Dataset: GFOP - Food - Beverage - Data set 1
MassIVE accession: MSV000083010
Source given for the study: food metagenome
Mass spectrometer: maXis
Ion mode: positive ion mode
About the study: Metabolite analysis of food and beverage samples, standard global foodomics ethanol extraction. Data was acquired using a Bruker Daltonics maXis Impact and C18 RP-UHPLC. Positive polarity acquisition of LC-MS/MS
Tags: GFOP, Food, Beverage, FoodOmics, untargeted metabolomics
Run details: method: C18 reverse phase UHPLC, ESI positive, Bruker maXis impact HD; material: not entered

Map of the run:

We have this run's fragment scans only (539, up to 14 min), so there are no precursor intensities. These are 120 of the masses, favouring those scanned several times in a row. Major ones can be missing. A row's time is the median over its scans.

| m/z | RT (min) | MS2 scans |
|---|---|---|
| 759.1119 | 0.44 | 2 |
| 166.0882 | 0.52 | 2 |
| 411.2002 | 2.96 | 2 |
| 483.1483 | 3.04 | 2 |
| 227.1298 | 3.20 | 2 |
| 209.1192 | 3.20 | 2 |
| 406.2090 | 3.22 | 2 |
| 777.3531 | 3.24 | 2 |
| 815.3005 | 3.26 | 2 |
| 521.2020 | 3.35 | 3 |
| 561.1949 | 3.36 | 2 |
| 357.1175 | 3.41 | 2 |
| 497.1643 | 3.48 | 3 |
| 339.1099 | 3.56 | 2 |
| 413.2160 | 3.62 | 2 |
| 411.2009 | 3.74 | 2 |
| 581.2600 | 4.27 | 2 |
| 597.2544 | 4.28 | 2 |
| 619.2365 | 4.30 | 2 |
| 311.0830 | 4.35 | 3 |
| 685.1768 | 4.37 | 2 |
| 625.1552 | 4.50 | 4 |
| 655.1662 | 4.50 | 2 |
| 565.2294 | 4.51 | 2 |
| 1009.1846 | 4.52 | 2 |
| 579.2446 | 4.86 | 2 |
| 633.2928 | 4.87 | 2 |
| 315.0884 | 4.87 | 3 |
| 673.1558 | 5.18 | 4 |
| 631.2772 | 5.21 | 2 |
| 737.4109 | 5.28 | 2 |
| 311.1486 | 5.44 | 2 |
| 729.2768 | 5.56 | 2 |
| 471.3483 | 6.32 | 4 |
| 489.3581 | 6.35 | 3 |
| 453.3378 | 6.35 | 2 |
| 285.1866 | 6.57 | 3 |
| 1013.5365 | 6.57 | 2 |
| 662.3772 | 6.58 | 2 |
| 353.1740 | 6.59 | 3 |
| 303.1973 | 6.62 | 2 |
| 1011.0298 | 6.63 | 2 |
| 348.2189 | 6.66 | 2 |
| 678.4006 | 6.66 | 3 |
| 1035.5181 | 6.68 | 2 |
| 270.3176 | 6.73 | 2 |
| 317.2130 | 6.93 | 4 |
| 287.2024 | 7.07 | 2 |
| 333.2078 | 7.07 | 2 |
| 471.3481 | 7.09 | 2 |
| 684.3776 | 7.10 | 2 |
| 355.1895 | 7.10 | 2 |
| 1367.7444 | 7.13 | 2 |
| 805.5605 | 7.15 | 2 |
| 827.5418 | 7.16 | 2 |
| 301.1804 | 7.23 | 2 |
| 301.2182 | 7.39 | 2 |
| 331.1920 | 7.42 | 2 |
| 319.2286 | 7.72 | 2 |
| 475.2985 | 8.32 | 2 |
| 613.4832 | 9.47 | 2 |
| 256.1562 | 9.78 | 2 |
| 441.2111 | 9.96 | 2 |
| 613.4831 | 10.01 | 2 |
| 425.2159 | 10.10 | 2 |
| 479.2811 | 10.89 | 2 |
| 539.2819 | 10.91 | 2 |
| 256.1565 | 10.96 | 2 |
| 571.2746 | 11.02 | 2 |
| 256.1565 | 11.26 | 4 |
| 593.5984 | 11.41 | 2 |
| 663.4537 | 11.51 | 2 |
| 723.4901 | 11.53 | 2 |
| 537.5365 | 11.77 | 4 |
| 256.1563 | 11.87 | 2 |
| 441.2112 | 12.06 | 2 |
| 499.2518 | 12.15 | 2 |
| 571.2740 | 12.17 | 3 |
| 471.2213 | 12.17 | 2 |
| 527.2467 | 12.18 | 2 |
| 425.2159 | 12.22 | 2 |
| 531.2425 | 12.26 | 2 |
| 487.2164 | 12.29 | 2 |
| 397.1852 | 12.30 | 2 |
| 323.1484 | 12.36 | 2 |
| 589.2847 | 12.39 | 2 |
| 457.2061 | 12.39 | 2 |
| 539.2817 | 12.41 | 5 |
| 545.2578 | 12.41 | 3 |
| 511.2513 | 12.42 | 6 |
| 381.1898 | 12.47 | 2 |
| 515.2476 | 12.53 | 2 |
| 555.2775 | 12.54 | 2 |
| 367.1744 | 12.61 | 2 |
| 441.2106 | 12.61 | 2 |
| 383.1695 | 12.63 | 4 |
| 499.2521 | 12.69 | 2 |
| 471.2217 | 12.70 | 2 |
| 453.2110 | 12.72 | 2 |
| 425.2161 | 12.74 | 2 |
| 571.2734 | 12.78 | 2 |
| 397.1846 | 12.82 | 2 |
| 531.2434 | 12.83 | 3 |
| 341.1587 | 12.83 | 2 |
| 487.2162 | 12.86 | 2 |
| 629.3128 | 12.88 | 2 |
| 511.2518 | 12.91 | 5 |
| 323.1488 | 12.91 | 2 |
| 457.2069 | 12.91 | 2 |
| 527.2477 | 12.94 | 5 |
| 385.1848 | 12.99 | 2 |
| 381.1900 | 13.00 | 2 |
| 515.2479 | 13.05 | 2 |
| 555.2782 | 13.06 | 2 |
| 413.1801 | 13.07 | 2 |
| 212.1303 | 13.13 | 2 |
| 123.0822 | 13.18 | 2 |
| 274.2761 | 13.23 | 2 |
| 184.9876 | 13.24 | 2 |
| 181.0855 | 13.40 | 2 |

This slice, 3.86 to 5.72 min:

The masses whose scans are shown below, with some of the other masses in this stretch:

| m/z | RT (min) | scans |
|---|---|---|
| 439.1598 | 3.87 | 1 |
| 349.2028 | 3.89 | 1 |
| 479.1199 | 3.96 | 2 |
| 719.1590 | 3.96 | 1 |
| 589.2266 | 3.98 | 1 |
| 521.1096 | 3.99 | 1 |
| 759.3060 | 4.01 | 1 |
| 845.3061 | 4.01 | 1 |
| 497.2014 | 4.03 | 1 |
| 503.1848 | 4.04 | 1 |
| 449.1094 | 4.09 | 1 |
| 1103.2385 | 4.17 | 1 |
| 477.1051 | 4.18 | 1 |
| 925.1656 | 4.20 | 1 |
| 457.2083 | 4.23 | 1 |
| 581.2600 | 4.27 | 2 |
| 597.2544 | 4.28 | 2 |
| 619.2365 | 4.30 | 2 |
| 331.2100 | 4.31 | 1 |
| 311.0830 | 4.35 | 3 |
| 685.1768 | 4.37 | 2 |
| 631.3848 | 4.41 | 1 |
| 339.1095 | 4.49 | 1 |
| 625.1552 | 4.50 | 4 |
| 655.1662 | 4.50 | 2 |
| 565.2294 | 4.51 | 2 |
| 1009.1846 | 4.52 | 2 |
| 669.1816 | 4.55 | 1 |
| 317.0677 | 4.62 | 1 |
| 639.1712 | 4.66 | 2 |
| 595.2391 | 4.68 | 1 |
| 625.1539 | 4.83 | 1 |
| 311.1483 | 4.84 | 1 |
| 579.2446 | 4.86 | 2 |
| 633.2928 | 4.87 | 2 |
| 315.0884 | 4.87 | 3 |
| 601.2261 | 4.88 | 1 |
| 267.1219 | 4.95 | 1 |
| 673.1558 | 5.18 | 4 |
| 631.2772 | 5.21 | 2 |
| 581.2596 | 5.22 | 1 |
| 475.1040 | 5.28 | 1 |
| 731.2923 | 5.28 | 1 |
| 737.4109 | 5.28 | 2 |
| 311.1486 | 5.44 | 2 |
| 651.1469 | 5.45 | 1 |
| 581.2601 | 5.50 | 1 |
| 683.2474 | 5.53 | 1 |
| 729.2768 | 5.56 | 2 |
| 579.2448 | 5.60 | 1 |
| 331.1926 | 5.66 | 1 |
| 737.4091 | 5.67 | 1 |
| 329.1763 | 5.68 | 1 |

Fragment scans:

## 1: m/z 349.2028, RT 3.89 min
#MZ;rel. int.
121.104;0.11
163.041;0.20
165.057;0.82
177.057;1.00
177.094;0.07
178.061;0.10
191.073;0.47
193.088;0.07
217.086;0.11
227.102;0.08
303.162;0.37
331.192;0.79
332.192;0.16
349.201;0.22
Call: Precursor loses H2O to 331.192, C2H6O to 303.162. Ion C20H29O5+, likely [M+H]+ of C20H28O5; structure open. Estimated probability 0.87.

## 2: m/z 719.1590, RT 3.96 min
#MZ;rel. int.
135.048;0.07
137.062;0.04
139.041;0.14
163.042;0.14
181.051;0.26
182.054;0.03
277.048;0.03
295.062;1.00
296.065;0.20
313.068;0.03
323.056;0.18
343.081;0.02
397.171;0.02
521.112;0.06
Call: Best ion formula, uncertain: C36H31O16+. Estimated probability 0.70.
Chance of each structure for C36H30O16 [M+H]+:
0.17 Rabdosiin, O=C(OC(Cc1ccc(O)c(O)c1)C(=O)O)C1=Cc2cc(O)c(O)cc2C(c2ccc(O)c(O)c2)C1C(=O)OC(Cc1ccc(O)c(O)c1)C(=O)O
0.04 Salvianolic acid B, O=C(C=Cc1ccc(O)c2c1C(C(=O)OC(Cc1ccc(O)c(O)c1)C(=O)O)C(c1ccc(O)c(O)c1)O2)OC(Cc1ccc(O)c(O)c1)C(=O)O
0.03 O=C(OC(Cc1ccc(O)c(O)c1)C(=O)O)C1=Cc2ccc(O)c(O)c2C(c2ccc(O)c(O)c2)C1C(=O)OC(Cc1ccc(O)c(O)c1)C(=O)O
0.76 something else

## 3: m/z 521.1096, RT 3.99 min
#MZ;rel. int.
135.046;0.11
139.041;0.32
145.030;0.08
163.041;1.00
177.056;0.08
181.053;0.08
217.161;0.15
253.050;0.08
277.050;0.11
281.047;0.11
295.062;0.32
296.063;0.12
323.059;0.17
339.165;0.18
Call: Assigned ions: 323.059 C18H11O6+, 295.062 C17H11O5+, 281.047 C16H9O5+, 163.041 C9H7O3+, 139.041 C7H7O3+, 135.046 C8H7O2+. Ion C27H21O11+, likely [M+H]+ of C27H20O11; structure open. Estimated probability 0.89.
Chance of each structure for C27H22O12 [M+H-H2O]+:
0.09 Lithospermic acid, O=C(C=Cc1ccc(O)c2c1C(C(=O)O)C(c1ccc(O)c(O)c1)O2)OC(Cc1ccc(O)c(O)c1)C(=O)O
0.08 O=C(O)C=Cc1ccc(O)c2c1C(C(=O)OC(Cc1ccc(O)c(O)c1)C(=O)O)C(c1ccc(O)c(O)c1)O2
0.83 something else

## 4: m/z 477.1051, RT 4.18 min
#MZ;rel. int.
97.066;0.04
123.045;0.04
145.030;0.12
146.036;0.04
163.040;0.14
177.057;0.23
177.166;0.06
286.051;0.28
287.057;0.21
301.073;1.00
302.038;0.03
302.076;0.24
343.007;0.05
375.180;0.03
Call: Precursor loses C6H8O6 to 301.073. [M+H]+ of C22H20O12; a weak lead is Diosmetin 7-glucuronide, COc1ccc(-c2cc(=O)c3c(O)cc(OC4OC(C(=O)O)C(O)C(O)C4O)cc3o2)cc1O or something close to it. Estimated probability 0.68. Likely class: Flavonoids.

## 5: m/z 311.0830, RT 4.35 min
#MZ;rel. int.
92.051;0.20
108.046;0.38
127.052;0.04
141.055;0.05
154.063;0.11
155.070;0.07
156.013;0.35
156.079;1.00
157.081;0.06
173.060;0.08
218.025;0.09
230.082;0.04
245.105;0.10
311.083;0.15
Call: [M+H]+ of C12H14N4O4S, probably Sulfadimethoxine, COc1cc(NS(=O)(=O)c2ccc(N)cc2)nc(OC)n1. Estimated probability 0.70. Likely class: Benzene and substituted derivatives. A better scan would help confirm this.
Chance of each structure for C12H14N4O4S [M+H]+:
0.70 Sulfadimethoxine, COc1cc(NS(=O)(=O)c2ccc(N)cc2)nc(OC)n1
0.08 sulphamoprine, COc1cc(OC)nc(NS(=O)(=O)c2ccc(N)cc2)n1
0.04 Sulfadoxine, COc1ncnc(NS(=O)(=O)c2ccc(N)cc2)c1OC
0.18 something else

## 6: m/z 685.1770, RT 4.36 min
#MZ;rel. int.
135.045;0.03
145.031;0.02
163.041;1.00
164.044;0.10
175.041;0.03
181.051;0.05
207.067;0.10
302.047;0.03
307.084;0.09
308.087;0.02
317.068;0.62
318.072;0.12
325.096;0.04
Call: Best ion formula, uncertain: C33H33O16+. Estimated probability 0.88. Likely class: Flavonoids. A better scan would help confirm this.

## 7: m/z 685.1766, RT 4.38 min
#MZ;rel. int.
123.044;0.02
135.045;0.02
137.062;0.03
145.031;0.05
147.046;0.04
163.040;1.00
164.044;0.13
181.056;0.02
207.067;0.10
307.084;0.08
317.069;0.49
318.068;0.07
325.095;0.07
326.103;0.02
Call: Best ion formula, uncertain: C33H33O16+. Estimated probability 0.89. Likely class: Flavonoids. A better scan would help confirm this.

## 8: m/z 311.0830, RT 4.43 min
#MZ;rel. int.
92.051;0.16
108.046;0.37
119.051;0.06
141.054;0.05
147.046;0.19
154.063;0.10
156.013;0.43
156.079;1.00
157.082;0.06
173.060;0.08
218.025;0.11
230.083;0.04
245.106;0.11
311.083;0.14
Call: [M+H]+ of C12H14N4O4S, probably Sulfadimethoxine, COc1cc(NS(=O)(=O)c2ccc(N)cc2)nc(OC)n1. Estimated probability 0.74. Likely class: Benzene and substituted derivatives. A better scan would help confirm this.
Chance of each structure for C12H14N4O4S [M+H]+:
0.74 Sulfadimethoxine, COc1cc(NS(=O)(=O)c2ccc(N)cc2)nc(OC)n1
0.08 sulphamoprine, COc1cc(OC)nc(NS(=O)(=O)c2ccc(N)cc2)n1
0.05 Sulfadoxine, COc1ncnc(NS(=O)(=O)c2ccc(N)cc2)c1OC
0.13 something else

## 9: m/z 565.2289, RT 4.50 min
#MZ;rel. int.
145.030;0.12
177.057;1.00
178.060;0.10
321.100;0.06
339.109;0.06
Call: Ion C28H37O12+, likely [M+H]+ of C28H36O12; structure open. Estimated probability 0.81.
Chance of each structure for C28H36O12 [M+H]+:
0.48 COc1cc(C=CC(=O)OCC2OC(OCCC=CCC3C(=O)CCC3CC(=O)O)C(O)C(O)C2O)ccc1O
0.52 something else

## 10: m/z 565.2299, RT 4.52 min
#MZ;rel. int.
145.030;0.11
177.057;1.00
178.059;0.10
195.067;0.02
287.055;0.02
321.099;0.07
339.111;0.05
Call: Assigned product ions: 339.111 C16H19O8+, 321.099 C16H17O7+, 177.057 C10H9O3+, 145.030 C9H5O2+. Ion C28H37O12+, likely [M+H]+ of C28H36O12; structure open. Estimated probability 0.81.
Chance of each structure for C28H36O12 [M+H]+:
0.48 COc1cc(C=CC(=O)OCC2OC(OCCC=CCC3C(=O)CCC3CC(=O)O)C(O)C(O)C2O)ccc1O
0.52 something else

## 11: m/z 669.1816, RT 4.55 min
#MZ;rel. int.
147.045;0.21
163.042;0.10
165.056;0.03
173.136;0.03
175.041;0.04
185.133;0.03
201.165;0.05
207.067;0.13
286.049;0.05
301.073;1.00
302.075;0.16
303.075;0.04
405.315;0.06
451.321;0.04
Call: Ion C33H33O15+, likely [M+H]+ of C33H32O15; structure open. Estimated probability 0.91. Likely class: Flavonoids.
Chance of each structure for C33H32O15 [M+H]+:
0.15 COc1cc(-c2cc(=O)c3c(O)cc(OC4OC(COC(=O)C=Cc5cc(OC)c(O)c(OC)c5)C(O)C(O)C4O)cc3o2)ccc1O (in silico)
0.07 COc1cc(C=CC(=O)OCC2OC(Oc3cc4oc(-c5ccc(O)cc5)cc(=O)c4c(O)c3OC)C(O)C(O)C2O)cc(OC)c1O
0.78 something else

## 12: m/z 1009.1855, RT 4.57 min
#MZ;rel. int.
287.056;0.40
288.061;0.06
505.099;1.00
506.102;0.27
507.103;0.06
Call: Ion formula C46H41O26+; adduct and structure open. Estimated probability 0.95. Likely class: Flavonoids.

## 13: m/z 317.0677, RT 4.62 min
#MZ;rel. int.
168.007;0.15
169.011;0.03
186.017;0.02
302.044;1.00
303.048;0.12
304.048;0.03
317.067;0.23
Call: Ion formula C16H13O7+; adduct and structure open. Estimated probability 1.00. Likely class: Flavonoids.

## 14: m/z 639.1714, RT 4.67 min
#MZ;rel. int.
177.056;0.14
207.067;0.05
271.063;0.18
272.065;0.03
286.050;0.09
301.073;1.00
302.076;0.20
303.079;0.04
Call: Ion formula C32H31O14+; adduct and structure open. Estimated probability 0.99. Likely class: Flavonoids.

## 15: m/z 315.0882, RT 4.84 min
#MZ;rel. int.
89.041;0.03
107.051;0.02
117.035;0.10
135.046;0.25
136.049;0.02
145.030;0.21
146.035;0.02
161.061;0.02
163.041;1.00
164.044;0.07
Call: Assigned ions: 163.041 C9H7O3+, 145.030 C9H5O2+, 135.046 C8H7O2+, 117.035 C8H5O+. Ion C17H15O6+, likely [M+H]+ of C17H14O6; structure open. Estimated probability 0.82.
Chance of each structure for C17H14O6 [M+H]+:
0.27 3,4-Dihydroxycinnamoyl-(Z)-2-(3,4-dihydroxyphenyl)ethenol, O=C(C=Cc1ccc(O)c(O)c1)OC=Cc1ccc(O)c(O)c1
0.06 O=C(C=Cc1ccc(O)c(O)c1)Cc1ccc(O)cc1C(=O)O
0.04 O=C(C=Cc1ccc(O)c(O)c1)OC=Cc1cc(O)cc(O)c1
0.63 something else

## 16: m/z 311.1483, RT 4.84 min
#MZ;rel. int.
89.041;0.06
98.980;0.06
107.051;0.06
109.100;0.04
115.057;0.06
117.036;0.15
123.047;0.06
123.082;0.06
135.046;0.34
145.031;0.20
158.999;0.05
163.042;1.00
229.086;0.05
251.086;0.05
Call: Best ion formula, uncertain: C16H23O6+. A better scan would help confirm this. Estimated probability 0.69.

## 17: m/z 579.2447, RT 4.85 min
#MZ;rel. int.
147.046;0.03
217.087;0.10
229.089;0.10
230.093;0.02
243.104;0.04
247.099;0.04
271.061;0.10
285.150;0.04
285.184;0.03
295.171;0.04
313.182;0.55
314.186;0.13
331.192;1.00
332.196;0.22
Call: Fragment formulas: 331.192 C20H27O4+, 313.182 C20H25O3+. Best ion formula, uncertain: C29H39O12+. Estimated probability 0.64.

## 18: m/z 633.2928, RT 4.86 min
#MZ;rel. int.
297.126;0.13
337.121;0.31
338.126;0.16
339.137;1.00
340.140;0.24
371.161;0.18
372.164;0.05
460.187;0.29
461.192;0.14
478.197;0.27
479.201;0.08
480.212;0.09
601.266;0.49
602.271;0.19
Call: Precursor loses CH4O to 601.266. Fragment formulas: 478.197 C26H28N3O6+, 460.187 C26H26N3O5+. [M+H]+ of C34H40N4O8; best candidate, uncertain: C=CC1=C(C)C(Cc2[nH]c(C3c4[nH]c(CC5NC(=O)C(C)=C5CCO)c(C)c4C(=O)C3C(=O)OC)c(CCC(=O)O)c2C)NC1=O. Estimated probability 0.64. Likely class: Tetrapyrroles and derivatives.
Chance of each structure for C34H40N4O8 [M+H]+:
0.64 C=CC1=C(C)C(Cc2[nH]c(C3c4[nH]c(CC5NC(=O)C(C)=C5CCO)c(C)c4C(=O)C3C(=O)OC)c(CCC(=O)O)c2C)NC1=O
0.36 something else

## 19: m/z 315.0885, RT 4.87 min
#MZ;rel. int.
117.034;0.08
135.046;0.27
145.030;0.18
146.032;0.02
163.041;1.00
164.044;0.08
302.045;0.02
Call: Ion C17H15O6+, likely [M+H]+ of C17H14O6; structure open. Estimated probability 0.81.
Chance of each structure for C17H14O6 [M+H]+:
0.27 3,4-Dihydroxycinnamoyl-(Z)-2-(3,4-dihydroxyphenyl)ethenol, O=C(C=Cc1ccc(O)c(O)c1)OC=Cc1ccc(O)c(O)c1
0.06 O=C(C=Cc1ccc(O)c(O)c1)Cc1ccc(O)cc1C(=O)O
0.04 O=C(C=Cc1ccc(O)c(O)c1)OC=Cc1cc(O)cc(O)c1
0.63 something else

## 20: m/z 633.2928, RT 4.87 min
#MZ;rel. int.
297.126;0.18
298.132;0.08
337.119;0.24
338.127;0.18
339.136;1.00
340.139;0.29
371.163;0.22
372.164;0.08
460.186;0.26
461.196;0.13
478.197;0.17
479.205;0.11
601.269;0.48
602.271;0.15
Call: Precursor loses CH4O to 601.269. Assigned product ions: 601.269 C33H37N4O7+, 460.186 C26H26N3O5+, 338.127 C16H20NO7+, 297.126 C17H17N2O3+. [M+H]+ of C34H40N4O8; best candidate, uncertain: C=CC1=C(C)C(Cc2[nH]c(C3c4[nH]c(CC5NC(=O)C(C)=C5CCO)c(C)c4C(=O)C3C(=O)OC)c(CCC(=O)O)c2C)NC1=O. Estimated probability 0.63. Likely class: Tetrapyrroles and derivatives.
Chance of each structure for C34H40N4O8 [M+H]+:
0.63 C=CC1=C(C)C(Cc2[nH]c(C3c4[nH]c(CC5NC(=O)C(C)=C5CCO)c(C)c4C(=O)C3C(=O)OC)c(CCC(=O)O)c2C)NC1=O
0.37 something else

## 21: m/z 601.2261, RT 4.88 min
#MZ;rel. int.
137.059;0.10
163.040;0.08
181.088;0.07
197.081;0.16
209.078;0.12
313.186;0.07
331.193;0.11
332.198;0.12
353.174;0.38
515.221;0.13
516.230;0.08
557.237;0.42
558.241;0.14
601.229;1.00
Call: Precursor loses CO2 to 557.237. Best ion formula, uncertain: C29H38NaO12+. Estimated probability 0.88.

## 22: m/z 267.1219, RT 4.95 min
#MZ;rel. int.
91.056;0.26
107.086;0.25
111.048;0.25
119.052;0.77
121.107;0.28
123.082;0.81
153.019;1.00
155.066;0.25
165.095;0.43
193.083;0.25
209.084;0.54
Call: Ion C12H20NaO5+, likely [M+Na]+ of C12H20O5; structure open. Another ion of the same compound would help confirm this. Estimated probability 0.81.

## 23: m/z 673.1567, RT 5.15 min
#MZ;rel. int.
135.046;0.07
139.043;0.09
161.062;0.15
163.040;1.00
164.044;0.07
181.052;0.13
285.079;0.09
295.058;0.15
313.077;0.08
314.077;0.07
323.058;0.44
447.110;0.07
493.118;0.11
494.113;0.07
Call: Ion C35H29O14+, likely [M+H]+ of C35H28O14; structure open. A better scan would help confirm this. Estimated probability 0.86.

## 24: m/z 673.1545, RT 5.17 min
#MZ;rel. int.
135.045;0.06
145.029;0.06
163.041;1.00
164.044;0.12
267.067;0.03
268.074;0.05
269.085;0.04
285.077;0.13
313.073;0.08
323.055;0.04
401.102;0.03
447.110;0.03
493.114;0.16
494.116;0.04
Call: Peaks explained: 313.073 C17H13O6+, 285.077 C16H13O5+, 163.041 C9H7O3+, 135.045 C8H7O2+. Ion C35H29O14+, likely [M+H]+ of C35H28O14; structure open. Estimated probability 0.91.
Chance of each structure for C35H28O14 [M+H]+:
0.11 O=C(C=Cc1ccc(O)c(O)c1)OC(Cc1ccc(O)c2c1C(C(=O)OC=Cc1ccc(O)c(O)c1)C(c1ccc(O)c(O)c1)O2)C(=O)O (in silico)
0.89 something else

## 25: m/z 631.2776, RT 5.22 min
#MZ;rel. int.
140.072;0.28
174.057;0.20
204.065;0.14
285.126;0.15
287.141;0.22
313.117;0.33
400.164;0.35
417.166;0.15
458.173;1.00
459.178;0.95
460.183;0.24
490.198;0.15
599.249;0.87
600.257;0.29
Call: Precursor loses CH4O to 599.249. Fragment formulas: 459.178 C23H27N2O8+, 458.173 C26H24N3O5+, 313.117 C12H17N4O6+. [M+H]+ of C34H38N4O8; best candidate, uncertain: C=CC1=C(C)C(=Cc2[nH]c(C3c4[nH]c(CC5NC(=O)C(C)=C5CCO)c(C)c4C(=O)C3C(=O)OC)c(CCC(=O)O)c2C)NC1=O. Estimated probability 0.66. Likely class: Tetrapyrroles and derivatives.
Chance of each structure for C34H38N4O8 [M+H]+:
0.66 C=CC1=C(C)C(=Cc2[nH]c(C3c4[nH]c(CC5NC(=O)C(C)=C5CCO)c(C)c4C(=O)C3C(=O)OC)c(CCC(=O)O)c2C)NC1=O
0.04 C=CC1=C(C)C(c2[nH]c(C3c4[nH]c(Cc5[nH]c(C=O)c(C)c5CCO)c(C)c4C(=O)C3C(=O)OC)c(CCC(=O)O)c2C)NC1=O
0.30 something else

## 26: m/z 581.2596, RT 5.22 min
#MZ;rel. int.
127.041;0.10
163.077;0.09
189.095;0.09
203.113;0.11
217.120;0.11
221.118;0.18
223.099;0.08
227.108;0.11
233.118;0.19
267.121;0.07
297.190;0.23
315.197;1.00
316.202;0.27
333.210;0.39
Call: Best ion formula, uncertain: C29H41O12+. Estimated probability 0.80.

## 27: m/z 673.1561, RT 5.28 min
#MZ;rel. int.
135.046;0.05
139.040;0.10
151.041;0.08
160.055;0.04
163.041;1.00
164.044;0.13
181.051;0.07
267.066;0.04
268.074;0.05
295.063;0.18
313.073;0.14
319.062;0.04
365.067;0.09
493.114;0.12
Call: Best ion formula, uncertain: C35H29O14+. A better scan would help confirm this. Estimated probability 0.56.

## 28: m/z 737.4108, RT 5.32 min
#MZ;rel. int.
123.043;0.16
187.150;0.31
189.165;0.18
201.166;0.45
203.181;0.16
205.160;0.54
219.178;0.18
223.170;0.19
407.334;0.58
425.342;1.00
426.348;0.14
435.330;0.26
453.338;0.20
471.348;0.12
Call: Assigned product ions: 425.342 C29H45O2+, 407.334 C29H43O+, 205.160 C14H21O+. Best ion formula, uncertain: C39H61O13+. Estimated probability 0.80.

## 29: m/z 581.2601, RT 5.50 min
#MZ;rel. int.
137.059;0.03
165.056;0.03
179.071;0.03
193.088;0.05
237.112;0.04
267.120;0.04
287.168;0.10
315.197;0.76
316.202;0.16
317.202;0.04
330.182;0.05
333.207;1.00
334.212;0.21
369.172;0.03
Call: Best ion formula, uncertain: C29H41O12+. A better scan would help confirm this. Estimated probability 0.63.

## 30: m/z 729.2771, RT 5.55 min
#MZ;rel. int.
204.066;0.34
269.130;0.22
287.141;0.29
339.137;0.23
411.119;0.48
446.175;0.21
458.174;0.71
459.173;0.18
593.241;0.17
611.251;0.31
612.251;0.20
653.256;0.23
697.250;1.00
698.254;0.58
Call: Precursor loses CH4O to 697.250. Ion formula C38H41N4O11+; adduct and structure open. Estimated probability 0.96. Likely class: Tetrapyrroles and derivatives. A better scan would help confirm this.

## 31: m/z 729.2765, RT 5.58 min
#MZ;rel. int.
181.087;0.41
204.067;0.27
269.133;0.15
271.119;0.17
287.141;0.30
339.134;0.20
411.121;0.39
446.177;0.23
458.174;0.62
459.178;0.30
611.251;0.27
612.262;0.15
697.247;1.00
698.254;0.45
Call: Precursor loses CH4O to 697.247. [M+H]+ of C38H40N4O11, probably Sao-PxB, C=CC1=C(C)C(=Cc2[nH]c(C3c4[nH]c(Cc5[nH]c(C=O)c(C)c5CCOC(=O)CC(=O)O)c(C)c4C(=O)C3C(=O)OC)c(CCC(=O)O)c2C)NC1=O. Estimated probability 0.71. Likely class: Tetrapyrroles and derivatives.
Chance of each structure for C38H40N4O11 [M+H]+:
0.71 Sao-PxB, C=CC1=C(C)C(=Cc2[nH]c(C3c4[nH]c(Cc5[nH]c(C=O)c(C)c5CCOC(=O)CC(=O)O)c(C)c4C(=O)C3C(=O)OC)c(CCC(=O)O)c2C)NC1=O
0.29 something else

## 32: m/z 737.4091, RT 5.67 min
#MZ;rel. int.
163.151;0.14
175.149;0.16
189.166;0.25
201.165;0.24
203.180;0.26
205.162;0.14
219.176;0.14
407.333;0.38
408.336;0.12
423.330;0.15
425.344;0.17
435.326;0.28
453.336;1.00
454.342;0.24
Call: Ion C39H61O13+, likely [M+H]+ of C39H60O13; structure open. Estimated probability 0.93.

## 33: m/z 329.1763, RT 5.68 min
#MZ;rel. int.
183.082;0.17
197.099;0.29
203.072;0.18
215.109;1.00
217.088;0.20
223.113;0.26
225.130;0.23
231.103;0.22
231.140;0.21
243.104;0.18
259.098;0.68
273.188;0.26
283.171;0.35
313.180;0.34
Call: Assigned product ions: 283.171 C19H23O2+, 259.098 C15H15O4+, 215.109 C14H15O2+, 197.099 C14H13O+. Ion formula C20H25O4+; adduct and structure open. Estimated probability 1.00.

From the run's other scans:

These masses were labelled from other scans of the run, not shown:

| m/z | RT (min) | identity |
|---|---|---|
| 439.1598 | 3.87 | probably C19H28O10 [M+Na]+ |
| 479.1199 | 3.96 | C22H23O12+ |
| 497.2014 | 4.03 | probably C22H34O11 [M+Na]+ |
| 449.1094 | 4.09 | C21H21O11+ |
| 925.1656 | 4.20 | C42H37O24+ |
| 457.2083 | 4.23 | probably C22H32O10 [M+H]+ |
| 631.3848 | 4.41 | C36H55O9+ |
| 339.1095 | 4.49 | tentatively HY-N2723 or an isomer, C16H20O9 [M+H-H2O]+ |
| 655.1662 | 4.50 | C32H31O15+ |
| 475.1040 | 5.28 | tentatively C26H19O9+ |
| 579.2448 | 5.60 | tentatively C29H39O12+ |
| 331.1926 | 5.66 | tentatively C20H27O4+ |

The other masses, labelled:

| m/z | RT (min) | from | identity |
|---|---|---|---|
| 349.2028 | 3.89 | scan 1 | probably C20H28O5 [M+H]+ |
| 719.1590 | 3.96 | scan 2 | tentatively C36H31O16+ |
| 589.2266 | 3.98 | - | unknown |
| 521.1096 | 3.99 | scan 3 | probably C27H20O11 [M+H]+ |
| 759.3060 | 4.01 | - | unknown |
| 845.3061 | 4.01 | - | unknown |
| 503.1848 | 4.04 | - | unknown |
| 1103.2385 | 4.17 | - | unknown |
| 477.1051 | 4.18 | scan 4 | tentatively Diosmetin 7-glucuronide or an isomer, C22H20O12 [M+H]+ |
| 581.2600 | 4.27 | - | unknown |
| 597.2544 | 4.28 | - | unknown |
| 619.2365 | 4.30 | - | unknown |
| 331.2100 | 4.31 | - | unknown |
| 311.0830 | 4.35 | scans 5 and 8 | likely Sulfadimethoxine, C12H14N4O4S [M+H]+, often an added standard |
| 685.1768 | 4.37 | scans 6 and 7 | tentatively C33H33O16+ |
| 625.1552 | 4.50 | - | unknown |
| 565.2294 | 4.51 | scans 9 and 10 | probably C28H36O12 [M+H]+ |
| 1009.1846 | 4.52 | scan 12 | C46H41O26+ |
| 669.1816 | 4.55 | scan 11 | probably C33H32O15 [M+H]+ |
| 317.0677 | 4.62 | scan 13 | C16H13O7+ |
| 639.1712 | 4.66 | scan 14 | C32H31O14+ |
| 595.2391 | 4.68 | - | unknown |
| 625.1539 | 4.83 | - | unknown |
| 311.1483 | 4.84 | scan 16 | tentatively C16H23O6+ |
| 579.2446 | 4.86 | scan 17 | tentatively C29H39O12+ |
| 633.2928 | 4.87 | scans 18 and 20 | tentatively C=CC1=C(C)C(Cc2[nH]c(C3c4[nH]c(CC5NC(=O)C(C)=C5CCO)c(C)c4C(=O)C3C(=O)OC)c(CCC(=O)O)c2C)NC1=O, C34H40N4O8 [M+H]+ |
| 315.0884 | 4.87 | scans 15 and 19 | probably C17H14O6 [M+H]+ |
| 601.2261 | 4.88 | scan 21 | tentatively C29H38NaO12+ |
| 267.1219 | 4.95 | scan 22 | probably C12H20O5 [M+Na]+ |
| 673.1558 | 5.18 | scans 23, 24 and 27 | probably C35H28O14 [M+H]+ |
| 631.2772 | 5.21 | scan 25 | tentatively C=CC1=C(C)C(=Cc2[nH]c(C3c4[nH]c(CC5NC(=O)C(C)=C5CCO)c(C)c4C(=O)C3C(=O)OC)c(CCC(=O)O)c2C)NC1=O, C34H38N4O8 [M+H]+ |
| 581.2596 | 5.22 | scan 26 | tentatively C29H41O12+ |
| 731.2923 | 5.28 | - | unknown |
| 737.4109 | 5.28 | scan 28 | tentatively C39H61O13+ |
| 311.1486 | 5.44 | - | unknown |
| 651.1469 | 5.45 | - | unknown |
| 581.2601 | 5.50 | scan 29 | tentatively C29H41O12+ |
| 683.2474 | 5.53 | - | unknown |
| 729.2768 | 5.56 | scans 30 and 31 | likely Sao-PxB, C38H40N4O11 [M+H]+ |
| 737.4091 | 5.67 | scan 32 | probably C39H60O13 [M+H]+ |
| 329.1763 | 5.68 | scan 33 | C20H25O4+ |